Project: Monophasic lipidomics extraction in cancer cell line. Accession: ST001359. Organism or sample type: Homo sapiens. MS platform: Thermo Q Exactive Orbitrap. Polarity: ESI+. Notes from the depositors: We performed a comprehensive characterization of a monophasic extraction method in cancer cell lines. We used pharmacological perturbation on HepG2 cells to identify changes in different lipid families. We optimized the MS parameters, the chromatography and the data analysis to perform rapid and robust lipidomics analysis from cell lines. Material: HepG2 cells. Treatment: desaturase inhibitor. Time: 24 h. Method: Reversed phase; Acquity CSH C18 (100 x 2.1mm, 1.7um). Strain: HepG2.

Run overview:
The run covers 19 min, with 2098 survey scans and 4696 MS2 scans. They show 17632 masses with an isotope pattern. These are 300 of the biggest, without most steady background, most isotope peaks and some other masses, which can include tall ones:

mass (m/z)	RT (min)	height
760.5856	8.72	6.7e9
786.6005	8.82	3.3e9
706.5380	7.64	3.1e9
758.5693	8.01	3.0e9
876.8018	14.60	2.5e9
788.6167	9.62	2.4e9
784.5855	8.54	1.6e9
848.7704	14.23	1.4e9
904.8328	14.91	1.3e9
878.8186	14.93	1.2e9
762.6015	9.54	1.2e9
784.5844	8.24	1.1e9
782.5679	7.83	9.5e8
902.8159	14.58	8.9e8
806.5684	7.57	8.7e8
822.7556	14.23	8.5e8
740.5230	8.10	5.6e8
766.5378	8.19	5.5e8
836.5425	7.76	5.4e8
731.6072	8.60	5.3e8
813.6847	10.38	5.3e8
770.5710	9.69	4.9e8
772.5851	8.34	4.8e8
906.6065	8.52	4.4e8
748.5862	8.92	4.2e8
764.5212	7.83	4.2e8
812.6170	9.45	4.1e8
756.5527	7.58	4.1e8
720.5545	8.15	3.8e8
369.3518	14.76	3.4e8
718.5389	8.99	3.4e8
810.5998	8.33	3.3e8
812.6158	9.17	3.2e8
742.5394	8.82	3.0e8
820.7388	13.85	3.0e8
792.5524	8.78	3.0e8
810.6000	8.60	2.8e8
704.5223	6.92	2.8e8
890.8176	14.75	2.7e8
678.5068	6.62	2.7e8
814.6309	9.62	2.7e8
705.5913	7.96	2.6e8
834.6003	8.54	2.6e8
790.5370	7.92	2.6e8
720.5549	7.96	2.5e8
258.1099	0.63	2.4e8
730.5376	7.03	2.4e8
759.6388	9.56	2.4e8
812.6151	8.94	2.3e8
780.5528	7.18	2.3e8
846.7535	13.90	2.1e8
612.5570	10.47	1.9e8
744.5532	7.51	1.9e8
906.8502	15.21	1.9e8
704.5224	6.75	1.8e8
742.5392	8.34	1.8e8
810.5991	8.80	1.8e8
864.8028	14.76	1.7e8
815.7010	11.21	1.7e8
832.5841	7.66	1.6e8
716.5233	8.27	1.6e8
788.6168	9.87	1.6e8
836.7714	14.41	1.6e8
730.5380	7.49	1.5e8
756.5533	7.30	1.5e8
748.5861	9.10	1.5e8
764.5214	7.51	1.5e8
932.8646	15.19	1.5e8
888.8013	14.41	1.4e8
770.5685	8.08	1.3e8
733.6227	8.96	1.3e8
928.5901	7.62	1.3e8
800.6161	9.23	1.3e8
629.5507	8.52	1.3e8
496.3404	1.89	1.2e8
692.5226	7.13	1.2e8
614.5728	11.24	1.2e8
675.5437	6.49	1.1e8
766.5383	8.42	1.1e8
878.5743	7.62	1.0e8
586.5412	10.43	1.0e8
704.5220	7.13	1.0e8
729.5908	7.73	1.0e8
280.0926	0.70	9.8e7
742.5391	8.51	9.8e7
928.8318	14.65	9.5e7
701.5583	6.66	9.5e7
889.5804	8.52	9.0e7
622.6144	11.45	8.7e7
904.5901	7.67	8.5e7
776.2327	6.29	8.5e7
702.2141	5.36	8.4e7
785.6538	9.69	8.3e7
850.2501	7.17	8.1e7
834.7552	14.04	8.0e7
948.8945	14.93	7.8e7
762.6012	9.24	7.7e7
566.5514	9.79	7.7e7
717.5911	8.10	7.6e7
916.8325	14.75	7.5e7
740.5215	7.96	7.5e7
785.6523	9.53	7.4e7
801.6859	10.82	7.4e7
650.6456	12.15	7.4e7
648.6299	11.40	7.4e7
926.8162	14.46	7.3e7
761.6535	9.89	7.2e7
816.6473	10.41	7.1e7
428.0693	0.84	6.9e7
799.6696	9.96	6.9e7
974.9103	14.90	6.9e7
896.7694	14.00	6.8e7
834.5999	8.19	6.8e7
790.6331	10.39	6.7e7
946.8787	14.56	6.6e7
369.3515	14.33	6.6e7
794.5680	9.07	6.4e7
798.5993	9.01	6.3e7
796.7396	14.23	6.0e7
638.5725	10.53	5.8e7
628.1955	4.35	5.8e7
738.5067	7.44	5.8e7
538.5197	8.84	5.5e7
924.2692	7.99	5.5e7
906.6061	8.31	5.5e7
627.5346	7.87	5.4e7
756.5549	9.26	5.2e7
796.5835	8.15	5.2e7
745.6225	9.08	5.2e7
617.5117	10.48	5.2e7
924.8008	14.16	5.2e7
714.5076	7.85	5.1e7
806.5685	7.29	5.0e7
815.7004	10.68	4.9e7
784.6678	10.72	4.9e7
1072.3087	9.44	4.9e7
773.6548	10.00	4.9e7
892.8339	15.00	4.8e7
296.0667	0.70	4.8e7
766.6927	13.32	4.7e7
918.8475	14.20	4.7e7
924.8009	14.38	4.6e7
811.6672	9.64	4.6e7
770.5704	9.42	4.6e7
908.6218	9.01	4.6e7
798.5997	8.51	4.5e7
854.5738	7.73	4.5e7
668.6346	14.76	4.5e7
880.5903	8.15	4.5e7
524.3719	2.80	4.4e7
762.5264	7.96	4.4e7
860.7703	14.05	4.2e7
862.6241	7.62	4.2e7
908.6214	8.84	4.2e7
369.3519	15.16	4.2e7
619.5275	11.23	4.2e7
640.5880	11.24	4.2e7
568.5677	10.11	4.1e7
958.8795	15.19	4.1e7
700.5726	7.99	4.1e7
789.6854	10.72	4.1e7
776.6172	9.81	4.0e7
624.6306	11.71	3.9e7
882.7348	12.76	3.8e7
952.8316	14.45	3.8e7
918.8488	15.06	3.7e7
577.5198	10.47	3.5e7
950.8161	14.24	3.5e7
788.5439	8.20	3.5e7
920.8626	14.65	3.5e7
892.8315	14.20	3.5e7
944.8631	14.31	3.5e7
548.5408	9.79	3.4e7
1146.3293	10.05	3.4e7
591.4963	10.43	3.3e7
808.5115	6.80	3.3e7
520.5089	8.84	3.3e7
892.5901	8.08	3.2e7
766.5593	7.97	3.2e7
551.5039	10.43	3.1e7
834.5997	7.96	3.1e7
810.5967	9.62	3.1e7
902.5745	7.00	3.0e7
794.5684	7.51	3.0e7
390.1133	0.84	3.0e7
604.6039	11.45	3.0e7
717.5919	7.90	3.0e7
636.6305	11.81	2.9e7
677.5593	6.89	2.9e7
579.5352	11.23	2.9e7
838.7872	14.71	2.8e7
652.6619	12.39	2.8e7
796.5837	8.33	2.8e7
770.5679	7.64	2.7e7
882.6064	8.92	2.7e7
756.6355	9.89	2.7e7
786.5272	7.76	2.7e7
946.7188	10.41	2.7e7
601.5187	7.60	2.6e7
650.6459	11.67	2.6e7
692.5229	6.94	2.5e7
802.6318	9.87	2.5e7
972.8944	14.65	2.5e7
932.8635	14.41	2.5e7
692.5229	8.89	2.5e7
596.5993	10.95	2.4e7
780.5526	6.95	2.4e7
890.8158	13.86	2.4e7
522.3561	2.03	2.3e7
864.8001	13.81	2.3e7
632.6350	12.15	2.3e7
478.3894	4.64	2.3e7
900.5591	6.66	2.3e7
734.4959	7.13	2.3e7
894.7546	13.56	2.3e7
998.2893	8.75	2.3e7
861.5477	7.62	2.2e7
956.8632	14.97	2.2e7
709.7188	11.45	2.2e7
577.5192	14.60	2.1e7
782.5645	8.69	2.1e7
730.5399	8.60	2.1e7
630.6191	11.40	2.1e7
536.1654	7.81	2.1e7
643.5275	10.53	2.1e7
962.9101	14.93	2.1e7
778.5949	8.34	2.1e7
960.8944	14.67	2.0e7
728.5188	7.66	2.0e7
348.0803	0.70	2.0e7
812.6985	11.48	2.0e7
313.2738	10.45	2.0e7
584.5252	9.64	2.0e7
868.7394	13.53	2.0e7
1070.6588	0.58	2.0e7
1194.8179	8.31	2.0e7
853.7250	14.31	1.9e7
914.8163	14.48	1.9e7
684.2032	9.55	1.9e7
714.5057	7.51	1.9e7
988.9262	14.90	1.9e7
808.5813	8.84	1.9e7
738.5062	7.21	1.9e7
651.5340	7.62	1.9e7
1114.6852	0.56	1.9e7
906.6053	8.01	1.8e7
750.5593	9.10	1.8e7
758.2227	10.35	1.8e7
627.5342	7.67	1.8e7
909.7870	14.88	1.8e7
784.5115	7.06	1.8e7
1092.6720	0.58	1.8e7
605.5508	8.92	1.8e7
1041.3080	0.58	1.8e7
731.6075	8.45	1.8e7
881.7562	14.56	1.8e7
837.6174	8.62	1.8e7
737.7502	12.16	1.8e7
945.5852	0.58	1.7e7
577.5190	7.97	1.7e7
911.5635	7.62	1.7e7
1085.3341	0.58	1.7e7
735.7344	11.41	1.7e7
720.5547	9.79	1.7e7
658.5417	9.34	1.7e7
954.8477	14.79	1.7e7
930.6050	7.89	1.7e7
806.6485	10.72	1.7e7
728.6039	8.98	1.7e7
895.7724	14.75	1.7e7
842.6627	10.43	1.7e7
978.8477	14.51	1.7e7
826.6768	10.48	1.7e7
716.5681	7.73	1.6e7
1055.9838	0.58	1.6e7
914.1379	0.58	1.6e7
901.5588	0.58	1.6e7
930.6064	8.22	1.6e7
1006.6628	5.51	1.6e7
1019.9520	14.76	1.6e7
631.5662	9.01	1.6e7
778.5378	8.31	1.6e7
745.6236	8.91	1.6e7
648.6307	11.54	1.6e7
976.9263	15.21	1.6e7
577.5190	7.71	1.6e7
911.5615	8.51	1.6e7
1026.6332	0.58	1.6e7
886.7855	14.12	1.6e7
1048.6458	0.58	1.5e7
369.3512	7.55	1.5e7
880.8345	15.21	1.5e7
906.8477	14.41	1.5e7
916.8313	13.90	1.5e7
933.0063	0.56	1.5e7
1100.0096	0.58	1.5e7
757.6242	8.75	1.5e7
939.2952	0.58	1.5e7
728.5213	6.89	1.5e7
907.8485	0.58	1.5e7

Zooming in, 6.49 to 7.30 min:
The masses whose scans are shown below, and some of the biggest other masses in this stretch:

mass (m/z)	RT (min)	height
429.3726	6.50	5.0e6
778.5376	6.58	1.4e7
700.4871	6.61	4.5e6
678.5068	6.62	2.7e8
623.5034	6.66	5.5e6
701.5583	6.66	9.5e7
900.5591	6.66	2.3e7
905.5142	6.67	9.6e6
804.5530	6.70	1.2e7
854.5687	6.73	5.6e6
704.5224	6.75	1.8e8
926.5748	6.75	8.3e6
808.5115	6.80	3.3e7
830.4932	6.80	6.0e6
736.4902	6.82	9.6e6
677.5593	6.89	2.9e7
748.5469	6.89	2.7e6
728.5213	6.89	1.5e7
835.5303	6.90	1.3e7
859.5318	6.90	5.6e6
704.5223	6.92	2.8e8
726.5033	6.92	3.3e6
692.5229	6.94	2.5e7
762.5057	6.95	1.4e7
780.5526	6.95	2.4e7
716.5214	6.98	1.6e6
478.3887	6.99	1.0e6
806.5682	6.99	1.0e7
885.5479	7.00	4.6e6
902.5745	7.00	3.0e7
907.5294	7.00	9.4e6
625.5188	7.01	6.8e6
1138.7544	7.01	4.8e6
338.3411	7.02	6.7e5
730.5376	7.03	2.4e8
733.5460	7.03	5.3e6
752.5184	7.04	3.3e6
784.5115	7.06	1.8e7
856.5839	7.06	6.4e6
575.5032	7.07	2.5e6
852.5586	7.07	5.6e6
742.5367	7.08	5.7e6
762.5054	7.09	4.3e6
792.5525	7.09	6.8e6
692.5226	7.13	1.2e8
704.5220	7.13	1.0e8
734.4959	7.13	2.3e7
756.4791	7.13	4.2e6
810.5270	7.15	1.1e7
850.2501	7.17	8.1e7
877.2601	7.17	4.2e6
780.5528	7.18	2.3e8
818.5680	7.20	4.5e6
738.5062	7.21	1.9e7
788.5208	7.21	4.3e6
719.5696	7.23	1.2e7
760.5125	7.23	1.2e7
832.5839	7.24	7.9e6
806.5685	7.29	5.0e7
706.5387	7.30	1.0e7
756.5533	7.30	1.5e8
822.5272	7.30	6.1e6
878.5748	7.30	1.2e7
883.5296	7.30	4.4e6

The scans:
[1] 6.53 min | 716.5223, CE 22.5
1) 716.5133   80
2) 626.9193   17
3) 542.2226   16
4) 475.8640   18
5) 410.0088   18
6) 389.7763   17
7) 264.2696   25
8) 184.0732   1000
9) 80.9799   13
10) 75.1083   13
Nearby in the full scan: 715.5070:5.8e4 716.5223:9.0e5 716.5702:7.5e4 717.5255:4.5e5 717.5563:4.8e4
Tentative composition C39H75NO8P+. Confidence 0.84.
Assigned peaks: 184.0732 = C5H15NO4P+

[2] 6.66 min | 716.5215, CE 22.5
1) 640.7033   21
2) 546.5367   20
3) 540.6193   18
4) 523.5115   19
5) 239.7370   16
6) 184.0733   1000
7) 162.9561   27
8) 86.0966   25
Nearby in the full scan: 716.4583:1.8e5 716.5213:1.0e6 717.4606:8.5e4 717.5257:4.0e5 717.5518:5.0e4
Tentative composition C39H75NO8P+. Confidence 0.87.
Assigned peaks: 184.0733 = C5H15NO4P+

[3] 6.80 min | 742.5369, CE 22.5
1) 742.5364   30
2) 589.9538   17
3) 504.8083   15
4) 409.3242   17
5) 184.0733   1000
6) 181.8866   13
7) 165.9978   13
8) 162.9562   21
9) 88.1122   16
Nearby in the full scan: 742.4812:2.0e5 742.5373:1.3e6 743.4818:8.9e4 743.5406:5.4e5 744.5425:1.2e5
Tentative composition C41H77NO8P+. Confidence 0.68.
Assigned peaks: 184.0733 = C5H15NO4P+; 742.5364 = precursor

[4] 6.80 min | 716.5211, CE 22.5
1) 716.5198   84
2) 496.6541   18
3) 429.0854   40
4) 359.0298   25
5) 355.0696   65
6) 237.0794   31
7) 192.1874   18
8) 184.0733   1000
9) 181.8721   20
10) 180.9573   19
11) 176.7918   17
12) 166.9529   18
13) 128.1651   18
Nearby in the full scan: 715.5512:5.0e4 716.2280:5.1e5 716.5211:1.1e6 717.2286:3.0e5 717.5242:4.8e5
Ion formula C39H75NO8P+; adduct and structure open. Confidence 0.92. Class: Glycerophospholipids.
Assigned peaks: 184.0733 = C5H15NO4P+; 716.5198 = precursor

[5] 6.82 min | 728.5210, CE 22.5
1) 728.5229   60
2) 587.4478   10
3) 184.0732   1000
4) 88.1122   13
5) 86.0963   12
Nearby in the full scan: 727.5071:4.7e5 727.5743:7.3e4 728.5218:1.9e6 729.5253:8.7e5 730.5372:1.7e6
Ion C40H75NO8P+, likely [M+H]+ of C40H74NO8P; structure open. Confidence 0.82.
Assigned peaks: 184.0732 = C5H15NO4P+; 728.5229 = precursor

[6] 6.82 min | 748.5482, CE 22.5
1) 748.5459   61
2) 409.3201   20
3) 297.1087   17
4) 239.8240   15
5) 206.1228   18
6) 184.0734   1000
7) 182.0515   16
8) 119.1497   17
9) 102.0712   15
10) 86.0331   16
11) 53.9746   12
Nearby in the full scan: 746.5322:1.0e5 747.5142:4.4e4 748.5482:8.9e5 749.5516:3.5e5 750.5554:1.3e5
A weak lead: PS O-34:1, C40H78NO9P, [M+H]+. Confidence 0.59.
Assigned peaks: 184.0734 = C5H15NO4P+; 748.5459 = precursor

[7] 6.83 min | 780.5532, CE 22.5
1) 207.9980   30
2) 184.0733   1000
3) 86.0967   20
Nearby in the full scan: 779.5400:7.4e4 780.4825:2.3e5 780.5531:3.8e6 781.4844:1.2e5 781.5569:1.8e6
Ion C44H79NO8P+, likely [M+H]+ of C44H78NO8P; structure open. Confidence 0.89.
Assigned peaks: 184.0733 = C5H15NO4P+

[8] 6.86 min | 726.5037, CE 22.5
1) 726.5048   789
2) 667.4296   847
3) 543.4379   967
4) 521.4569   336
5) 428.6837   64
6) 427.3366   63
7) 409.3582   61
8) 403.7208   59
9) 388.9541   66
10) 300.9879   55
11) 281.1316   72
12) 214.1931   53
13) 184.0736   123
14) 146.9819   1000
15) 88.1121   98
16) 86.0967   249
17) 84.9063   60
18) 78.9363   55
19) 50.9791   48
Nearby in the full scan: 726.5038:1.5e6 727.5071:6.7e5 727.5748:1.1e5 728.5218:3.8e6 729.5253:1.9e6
Lipid PC 30:1 (C38H74NO8P, [M+Na]+); chains and positions are not fixed. Confidence 0.95.
Assigned peaks: 86.0967 = C5H12N+; 88.1121 = C5H14N+; 146.9819 = C2H5NaO4P+; 667.4296 = C35H65NaO8P+; 726.5048 = precursor

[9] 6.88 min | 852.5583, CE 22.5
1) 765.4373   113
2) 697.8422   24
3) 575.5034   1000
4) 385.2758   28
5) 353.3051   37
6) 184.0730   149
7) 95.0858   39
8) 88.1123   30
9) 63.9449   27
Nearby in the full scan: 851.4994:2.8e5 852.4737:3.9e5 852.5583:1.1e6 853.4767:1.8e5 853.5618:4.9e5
Ion C43H83NO13P+, likely [M+NH4]+ of C43H79O13P; structure open. Confidence 0.93. Class: Glycerophospholipids.
Assigned peaks: 184.0730 = C5H15NO4P+; 575.5034 = C37H67O4+

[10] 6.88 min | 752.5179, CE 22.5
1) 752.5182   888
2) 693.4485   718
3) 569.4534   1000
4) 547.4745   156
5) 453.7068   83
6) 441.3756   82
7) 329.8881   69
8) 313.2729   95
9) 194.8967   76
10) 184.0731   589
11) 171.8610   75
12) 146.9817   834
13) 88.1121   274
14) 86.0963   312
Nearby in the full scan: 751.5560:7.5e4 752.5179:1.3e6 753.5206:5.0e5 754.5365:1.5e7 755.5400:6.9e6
Ion C40H76NNaO8P+, likely [M+Na]+ of C40H76NO8P; structure open. Confidence 0.93. Class: Glycerophospholipids.
Assigned peaks: 86.0963 = C5H12N+; 88.1121 = C5H14N+; 146.9817 = C2H5NaO4P+; 313.2729 = C19H37O3+; 693.4485 = C37H67NaO8P+; 752.5182 = precursor

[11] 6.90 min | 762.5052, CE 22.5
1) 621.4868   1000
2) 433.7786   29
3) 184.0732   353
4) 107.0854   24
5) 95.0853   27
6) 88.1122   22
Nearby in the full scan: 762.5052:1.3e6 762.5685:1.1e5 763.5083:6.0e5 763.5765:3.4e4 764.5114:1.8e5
Ion formula C43H73NO8P+; adduct and structure open. Confidence 0.99.
Assigned peaks: 184.0732 = C5H15NO4P+; 621.4868 = C41H65O4+

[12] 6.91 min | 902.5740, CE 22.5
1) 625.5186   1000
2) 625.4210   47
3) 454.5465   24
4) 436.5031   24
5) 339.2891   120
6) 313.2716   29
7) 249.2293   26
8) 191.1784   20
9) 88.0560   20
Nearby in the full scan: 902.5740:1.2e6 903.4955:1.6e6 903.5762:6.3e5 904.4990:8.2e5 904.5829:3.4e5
Fragments are those of a phosphatidylinositol. Mass fits PI 38:5, C47H81O13P, as [M+NH4]+.
Assigned peaks: 339.2891 = C21H39O3+; 625.4210 = C35H62O7P+

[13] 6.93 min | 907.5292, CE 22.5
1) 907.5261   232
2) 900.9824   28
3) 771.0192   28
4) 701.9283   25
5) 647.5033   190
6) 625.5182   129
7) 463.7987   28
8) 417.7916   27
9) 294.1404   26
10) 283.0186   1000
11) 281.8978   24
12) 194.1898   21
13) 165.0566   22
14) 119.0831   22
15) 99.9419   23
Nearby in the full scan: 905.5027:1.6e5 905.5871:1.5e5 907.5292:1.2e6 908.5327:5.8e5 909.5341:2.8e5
Appears at about the same time as scan 12, and together they fit one molecule, C47H81O13P, as [M+NH4]+ there and [M+Na]+ here. That would make the ion C47H81NaO13P+.
Assigned peaks: 283.0186 = C6H13NaO9P+; 907.5261 = precursor

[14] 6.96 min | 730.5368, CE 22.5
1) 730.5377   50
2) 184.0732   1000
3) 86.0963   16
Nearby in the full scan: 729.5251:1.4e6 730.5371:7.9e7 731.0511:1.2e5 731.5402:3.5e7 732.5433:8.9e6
Elutes with scan 10, and together they fit one molecule, C40H76NO8P, as [M+Na]+ there and [M+H]+ here. So this ion is probably C40H77NO8P+.
Assigned peaks: 184.0732 = C5H15NO4P+; 730.5377 = precursor

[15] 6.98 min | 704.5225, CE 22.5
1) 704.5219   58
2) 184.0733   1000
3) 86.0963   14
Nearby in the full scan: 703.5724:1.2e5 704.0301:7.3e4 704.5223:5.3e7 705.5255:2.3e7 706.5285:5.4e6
Comes out with scan 8, and together they fit one molecule, C38H74NO8P, as [M+Na]+ there and [M+H]+ here. That would make the ion C38H75NO8P+.
Assigned peaks: 184.0733 = C5H15NO4P+; 704.5219 = precursor

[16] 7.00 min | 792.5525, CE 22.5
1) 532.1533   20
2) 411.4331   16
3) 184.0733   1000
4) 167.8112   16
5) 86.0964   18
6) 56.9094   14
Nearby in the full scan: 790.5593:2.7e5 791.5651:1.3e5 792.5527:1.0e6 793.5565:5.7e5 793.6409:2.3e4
Tentative composition C45H79NO8P+. Confidence 0.86. Class: Glycerophospholipids.
Assigned peaks: 184.0733 = C5H15NO4P+

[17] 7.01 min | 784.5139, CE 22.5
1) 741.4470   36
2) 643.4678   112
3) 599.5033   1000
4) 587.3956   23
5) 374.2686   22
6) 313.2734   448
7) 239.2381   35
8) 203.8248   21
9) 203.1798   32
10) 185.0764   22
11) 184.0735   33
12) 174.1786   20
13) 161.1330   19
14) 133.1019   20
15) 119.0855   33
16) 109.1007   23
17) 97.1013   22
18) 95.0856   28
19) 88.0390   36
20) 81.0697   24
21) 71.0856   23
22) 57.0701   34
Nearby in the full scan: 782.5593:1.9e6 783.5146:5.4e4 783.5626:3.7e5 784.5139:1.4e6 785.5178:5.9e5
Level 3: PS 36:4 | C42H74NO10P | [M+H]+.
Assigned peaks: 313.2734 = C19H37O3+; 599.5033 = C39H67O4+; 643.4678 = C36H68O7P+

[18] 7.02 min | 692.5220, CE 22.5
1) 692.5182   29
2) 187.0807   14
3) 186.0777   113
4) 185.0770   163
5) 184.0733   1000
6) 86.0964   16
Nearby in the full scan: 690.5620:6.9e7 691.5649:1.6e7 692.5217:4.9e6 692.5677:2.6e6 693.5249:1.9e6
PC 29:0, C37H74NO8P, [M+H]+; phosphatidylcholine by its class-specific fragments.
Assigned peaks: 184.0733 = C5H15NO4P+; 692.5182 = precursor

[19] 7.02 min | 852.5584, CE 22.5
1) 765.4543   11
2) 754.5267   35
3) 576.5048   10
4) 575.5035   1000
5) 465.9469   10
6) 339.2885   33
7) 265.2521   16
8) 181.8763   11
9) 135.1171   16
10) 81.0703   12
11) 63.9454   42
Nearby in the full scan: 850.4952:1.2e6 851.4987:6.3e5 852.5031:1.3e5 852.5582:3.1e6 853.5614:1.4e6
Ion C43H83NO13P+, likely [M+NH4]+ of C43H79O13P; structure open. Confidence 0.96.
Assigned peaks: 575.5035 = C37H67O4+

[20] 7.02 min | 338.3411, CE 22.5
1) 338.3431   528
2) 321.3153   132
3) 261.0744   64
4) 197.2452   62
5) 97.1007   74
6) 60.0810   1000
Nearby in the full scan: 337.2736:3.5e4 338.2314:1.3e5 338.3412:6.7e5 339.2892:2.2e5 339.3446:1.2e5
Ion formula C22H44NO+; adduct and structure open. Confidence 0.91.
Assigned peaks: 60.0810 = C3H10N+; 97.1007 = C7H13+; 321.3153 = C22H41O+; 338.3431 = precursor

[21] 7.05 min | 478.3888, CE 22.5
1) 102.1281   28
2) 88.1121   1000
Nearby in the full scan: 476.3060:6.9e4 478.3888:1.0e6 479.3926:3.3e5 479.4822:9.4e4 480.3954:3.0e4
Ion formula C29H52NO4+; adduct and structure open. Confidence 0.97.
Assigned peaks: 88.1121 = C5H14N+

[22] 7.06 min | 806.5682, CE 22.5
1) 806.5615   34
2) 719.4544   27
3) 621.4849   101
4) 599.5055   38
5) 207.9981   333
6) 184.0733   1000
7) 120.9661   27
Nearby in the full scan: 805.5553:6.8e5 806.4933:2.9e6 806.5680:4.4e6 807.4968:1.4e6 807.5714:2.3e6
Level 3: PC 38:6 | C46H80NO8P | [M+H]+.
Assigned peaks: 184.0733 = C5H15NO4P+; 806.5615 = precursor

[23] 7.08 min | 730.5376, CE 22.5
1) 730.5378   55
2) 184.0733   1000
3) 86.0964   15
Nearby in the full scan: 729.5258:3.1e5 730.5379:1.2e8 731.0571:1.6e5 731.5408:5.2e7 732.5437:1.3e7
This mass peaks at the same time as that of scan 10, and together they fit one molecule, C40H76NO8P, as [M+Na]+ there and [M+H]+ here. The ion is then C40H77NO8P+.
Assigned peaks: 184.0733 = C5H15NO4P+; 730.5378 = precursor

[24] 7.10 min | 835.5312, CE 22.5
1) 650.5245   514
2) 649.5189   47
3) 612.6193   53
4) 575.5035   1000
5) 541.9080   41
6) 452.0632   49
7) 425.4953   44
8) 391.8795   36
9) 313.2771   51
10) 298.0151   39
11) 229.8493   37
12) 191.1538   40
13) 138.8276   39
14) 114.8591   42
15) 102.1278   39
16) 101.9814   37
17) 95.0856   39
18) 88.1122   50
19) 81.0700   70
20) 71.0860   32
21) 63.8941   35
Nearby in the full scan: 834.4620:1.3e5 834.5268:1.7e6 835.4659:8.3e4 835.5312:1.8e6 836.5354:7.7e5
Ion C43H80O13P+, likely [M+H]+ of C43H79O13P; structure open. Confidence 0.89.
Assigned peaks: 81.0700 = C6H9+; 575.5035 = C37H67O4+; 649.5189 = C36H74O7P+

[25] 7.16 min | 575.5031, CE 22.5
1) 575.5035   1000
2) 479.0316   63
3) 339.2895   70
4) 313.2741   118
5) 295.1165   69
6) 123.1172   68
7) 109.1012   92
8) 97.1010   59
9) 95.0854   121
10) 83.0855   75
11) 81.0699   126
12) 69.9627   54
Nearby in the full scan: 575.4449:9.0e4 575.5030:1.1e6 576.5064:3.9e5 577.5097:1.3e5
Tentative composition C37H67O4+.
Assigned peaks: 81.0699 = C6H9+; 83.0855 = C6H11+; 95.0854 = C7H11+; 97.1010 = C7H13+; 109.1012 = C8H13+; 123.1172 = C9H15+; 313.2741 = C19H37O3+; 339.2895 = C21H39O3+; 575.5035 = precursor

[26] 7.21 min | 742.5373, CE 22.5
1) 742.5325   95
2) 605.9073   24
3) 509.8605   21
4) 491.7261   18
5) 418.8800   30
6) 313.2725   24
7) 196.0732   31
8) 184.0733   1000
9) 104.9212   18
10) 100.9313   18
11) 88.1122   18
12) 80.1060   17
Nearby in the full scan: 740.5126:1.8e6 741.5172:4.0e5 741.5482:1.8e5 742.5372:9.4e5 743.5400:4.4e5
Tentative composition C41H77NO8P+. Confidence 0.73.
Assigned peaks: 184.0733 = C5H15NO4P+; 742.5325 = precursor

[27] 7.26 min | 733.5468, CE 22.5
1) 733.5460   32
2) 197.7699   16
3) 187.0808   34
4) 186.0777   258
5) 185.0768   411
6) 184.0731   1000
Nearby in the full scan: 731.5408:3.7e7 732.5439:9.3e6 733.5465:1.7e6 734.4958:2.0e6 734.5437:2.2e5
Tentative composition C39H78N2O8P+. Another ion of the same compound would help confirm this. Confidence 0.64.
Assigned peaks: 184.0731 = C5H15NO4P+; 733.5460 = precursor

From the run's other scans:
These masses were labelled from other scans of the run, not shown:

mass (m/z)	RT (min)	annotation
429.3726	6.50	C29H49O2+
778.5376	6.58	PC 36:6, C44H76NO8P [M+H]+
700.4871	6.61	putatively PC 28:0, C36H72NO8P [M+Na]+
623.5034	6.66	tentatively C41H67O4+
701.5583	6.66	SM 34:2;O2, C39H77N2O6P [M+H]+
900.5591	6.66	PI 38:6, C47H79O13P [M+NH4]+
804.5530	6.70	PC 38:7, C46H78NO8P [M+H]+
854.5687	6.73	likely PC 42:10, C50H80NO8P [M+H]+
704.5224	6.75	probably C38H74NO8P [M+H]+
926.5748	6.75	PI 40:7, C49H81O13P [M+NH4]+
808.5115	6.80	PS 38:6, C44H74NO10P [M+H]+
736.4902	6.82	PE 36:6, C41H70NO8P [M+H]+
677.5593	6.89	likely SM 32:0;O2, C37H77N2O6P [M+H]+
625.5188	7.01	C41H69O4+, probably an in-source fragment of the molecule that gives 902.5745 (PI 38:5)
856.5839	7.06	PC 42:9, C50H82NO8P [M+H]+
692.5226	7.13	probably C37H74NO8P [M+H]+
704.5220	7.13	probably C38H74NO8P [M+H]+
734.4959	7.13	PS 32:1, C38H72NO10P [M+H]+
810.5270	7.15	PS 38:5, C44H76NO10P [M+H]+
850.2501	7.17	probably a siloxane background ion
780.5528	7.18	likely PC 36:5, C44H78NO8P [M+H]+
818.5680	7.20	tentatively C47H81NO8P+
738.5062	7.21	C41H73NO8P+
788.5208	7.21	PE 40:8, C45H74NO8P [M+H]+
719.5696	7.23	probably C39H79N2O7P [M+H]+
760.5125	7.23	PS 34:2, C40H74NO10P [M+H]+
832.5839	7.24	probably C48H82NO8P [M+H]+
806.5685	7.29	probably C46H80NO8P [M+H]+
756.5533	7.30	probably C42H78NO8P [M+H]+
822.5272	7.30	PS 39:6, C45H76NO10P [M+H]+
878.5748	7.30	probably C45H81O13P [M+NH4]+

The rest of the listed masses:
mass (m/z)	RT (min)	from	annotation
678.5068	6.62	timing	probably [M+H]+ of the molecule that gives 700.4871 (putatively PC 28:0)
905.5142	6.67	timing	probably [M+Na]+ of the molecule that gives 900.5591 (PI 38:6)
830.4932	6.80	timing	probably [M+Na]+ of the molecule that gives 808.5115 (PS 38:6)
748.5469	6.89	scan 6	tentatively PS O-34:1, C40H78NO9P [M+H]+
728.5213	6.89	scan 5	probably C40H74NO8P [M+H]+
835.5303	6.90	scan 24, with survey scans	probably an isotope peak of 834.5269, and not the ion that its scan alone suggests
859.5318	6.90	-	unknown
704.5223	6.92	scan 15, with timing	probably [M+H]+ of the molecule that gives 726.5033 (PC 30:1)
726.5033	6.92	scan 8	PC 30:1, C38H74NO8P [M+Na]+
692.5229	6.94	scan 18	PC 29:0, C37H74NO8P [M+H]+
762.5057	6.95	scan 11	C43H73NO8P+
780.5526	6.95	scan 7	probably C44H78NO8P [M+H]+
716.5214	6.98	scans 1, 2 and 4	tentatively C39H75NO8P+
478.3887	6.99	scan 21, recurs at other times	C29H52NO4+ (perhaps background, or a peak's tail)
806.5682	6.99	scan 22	PC 38:6, C46H80NO8P [M+H]+
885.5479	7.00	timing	probably [M+H]+ of the molecule that gives 902.5745 (PI 38:5)
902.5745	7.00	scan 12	PI 38:5, C47H81O13P [M+NH4]+
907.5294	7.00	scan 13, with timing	probably [M+Na]+ of the molecule that gives 902.5745 (PI 38:5)
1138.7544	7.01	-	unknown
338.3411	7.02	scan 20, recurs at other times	C22H44NO+ (perhaps background, or a peak's tail)
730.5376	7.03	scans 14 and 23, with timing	probably [M+H]+ of the molecule that gives 752.5184 (C40H76NO8P)
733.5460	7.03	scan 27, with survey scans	probably an isotope peak of 730.5376, and not the ion that its scan alone suggests
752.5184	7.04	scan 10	probably C40H76NO8P [M+Na]+
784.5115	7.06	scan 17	PS 36:4, C42H74NO10P [M+H]+
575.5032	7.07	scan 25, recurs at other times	tentatively C37H67O4+ (perhaps background, or a peak's tail)
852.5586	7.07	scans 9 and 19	probably C43H79O13P [M+NH4]+
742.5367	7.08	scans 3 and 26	tentatively C41H77NO8P+
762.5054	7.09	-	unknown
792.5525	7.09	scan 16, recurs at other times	tentatively C45H79NO8P+ (perhaps background, or a peak's tail)
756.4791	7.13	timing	probably [M+Na]+ of the molecule that gives 734.4959 (PS 32:1)
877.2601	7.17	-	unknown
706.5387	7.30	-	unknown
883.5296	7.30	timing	probably [M+Na]+ of the molecule that gives 878.5748 (C45H81O13P)

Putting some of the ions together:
- At 6.61 min, 2 masses probably come from one molecule, putatively PC 28:0 (C36H72NO8P): 700.4871 [M+Na]+ and 678.5068 [M+H]+.
- At 6.66 min, 2 masses probably come from one molecule, PI 38:6 (C47H79O13P): 900.5591 [M+NH4]+ and 905.5142 [M+Na]+.
- At 6.80 min, 2 masses probably come from one molecule, PS 38:6 (C44H74NO10P): 808.5115 [M+H]+ and 830.4932 [M+Na]+.
- At 6.92 min, 2 masses probably come from one molecule, PC 30:1 (C38H74NO8P): 726.5033 [M+Na]+ and 704.5223 [M+H]+.
- At 7.00 min, 4 masses probably come from one molecule, PI 38:5 (C47H81O13P): 902.5745 [M+NH4]+, 885.5479 [M+H]+, 907.5294 [M+Na]+ and 625.5188 fragment.
- At 7.04 min, 2 masses probably come from one molecule, C40H76NO8P: 752.5184 [M+Na]+ and 730.5376 [M+H]+.
- At 7.13 min, 2 masses probably come from one molecule, PS 32:1 (C38H72NO10P): 734.4959 [M+H]+ and 756.4791 [M+Na]+.
- At 7.30 min, 2 masses probably come from one molecule, C45H81O13P: 878.5748 [M+NH4]+ and 883.5296 [M+Na]+.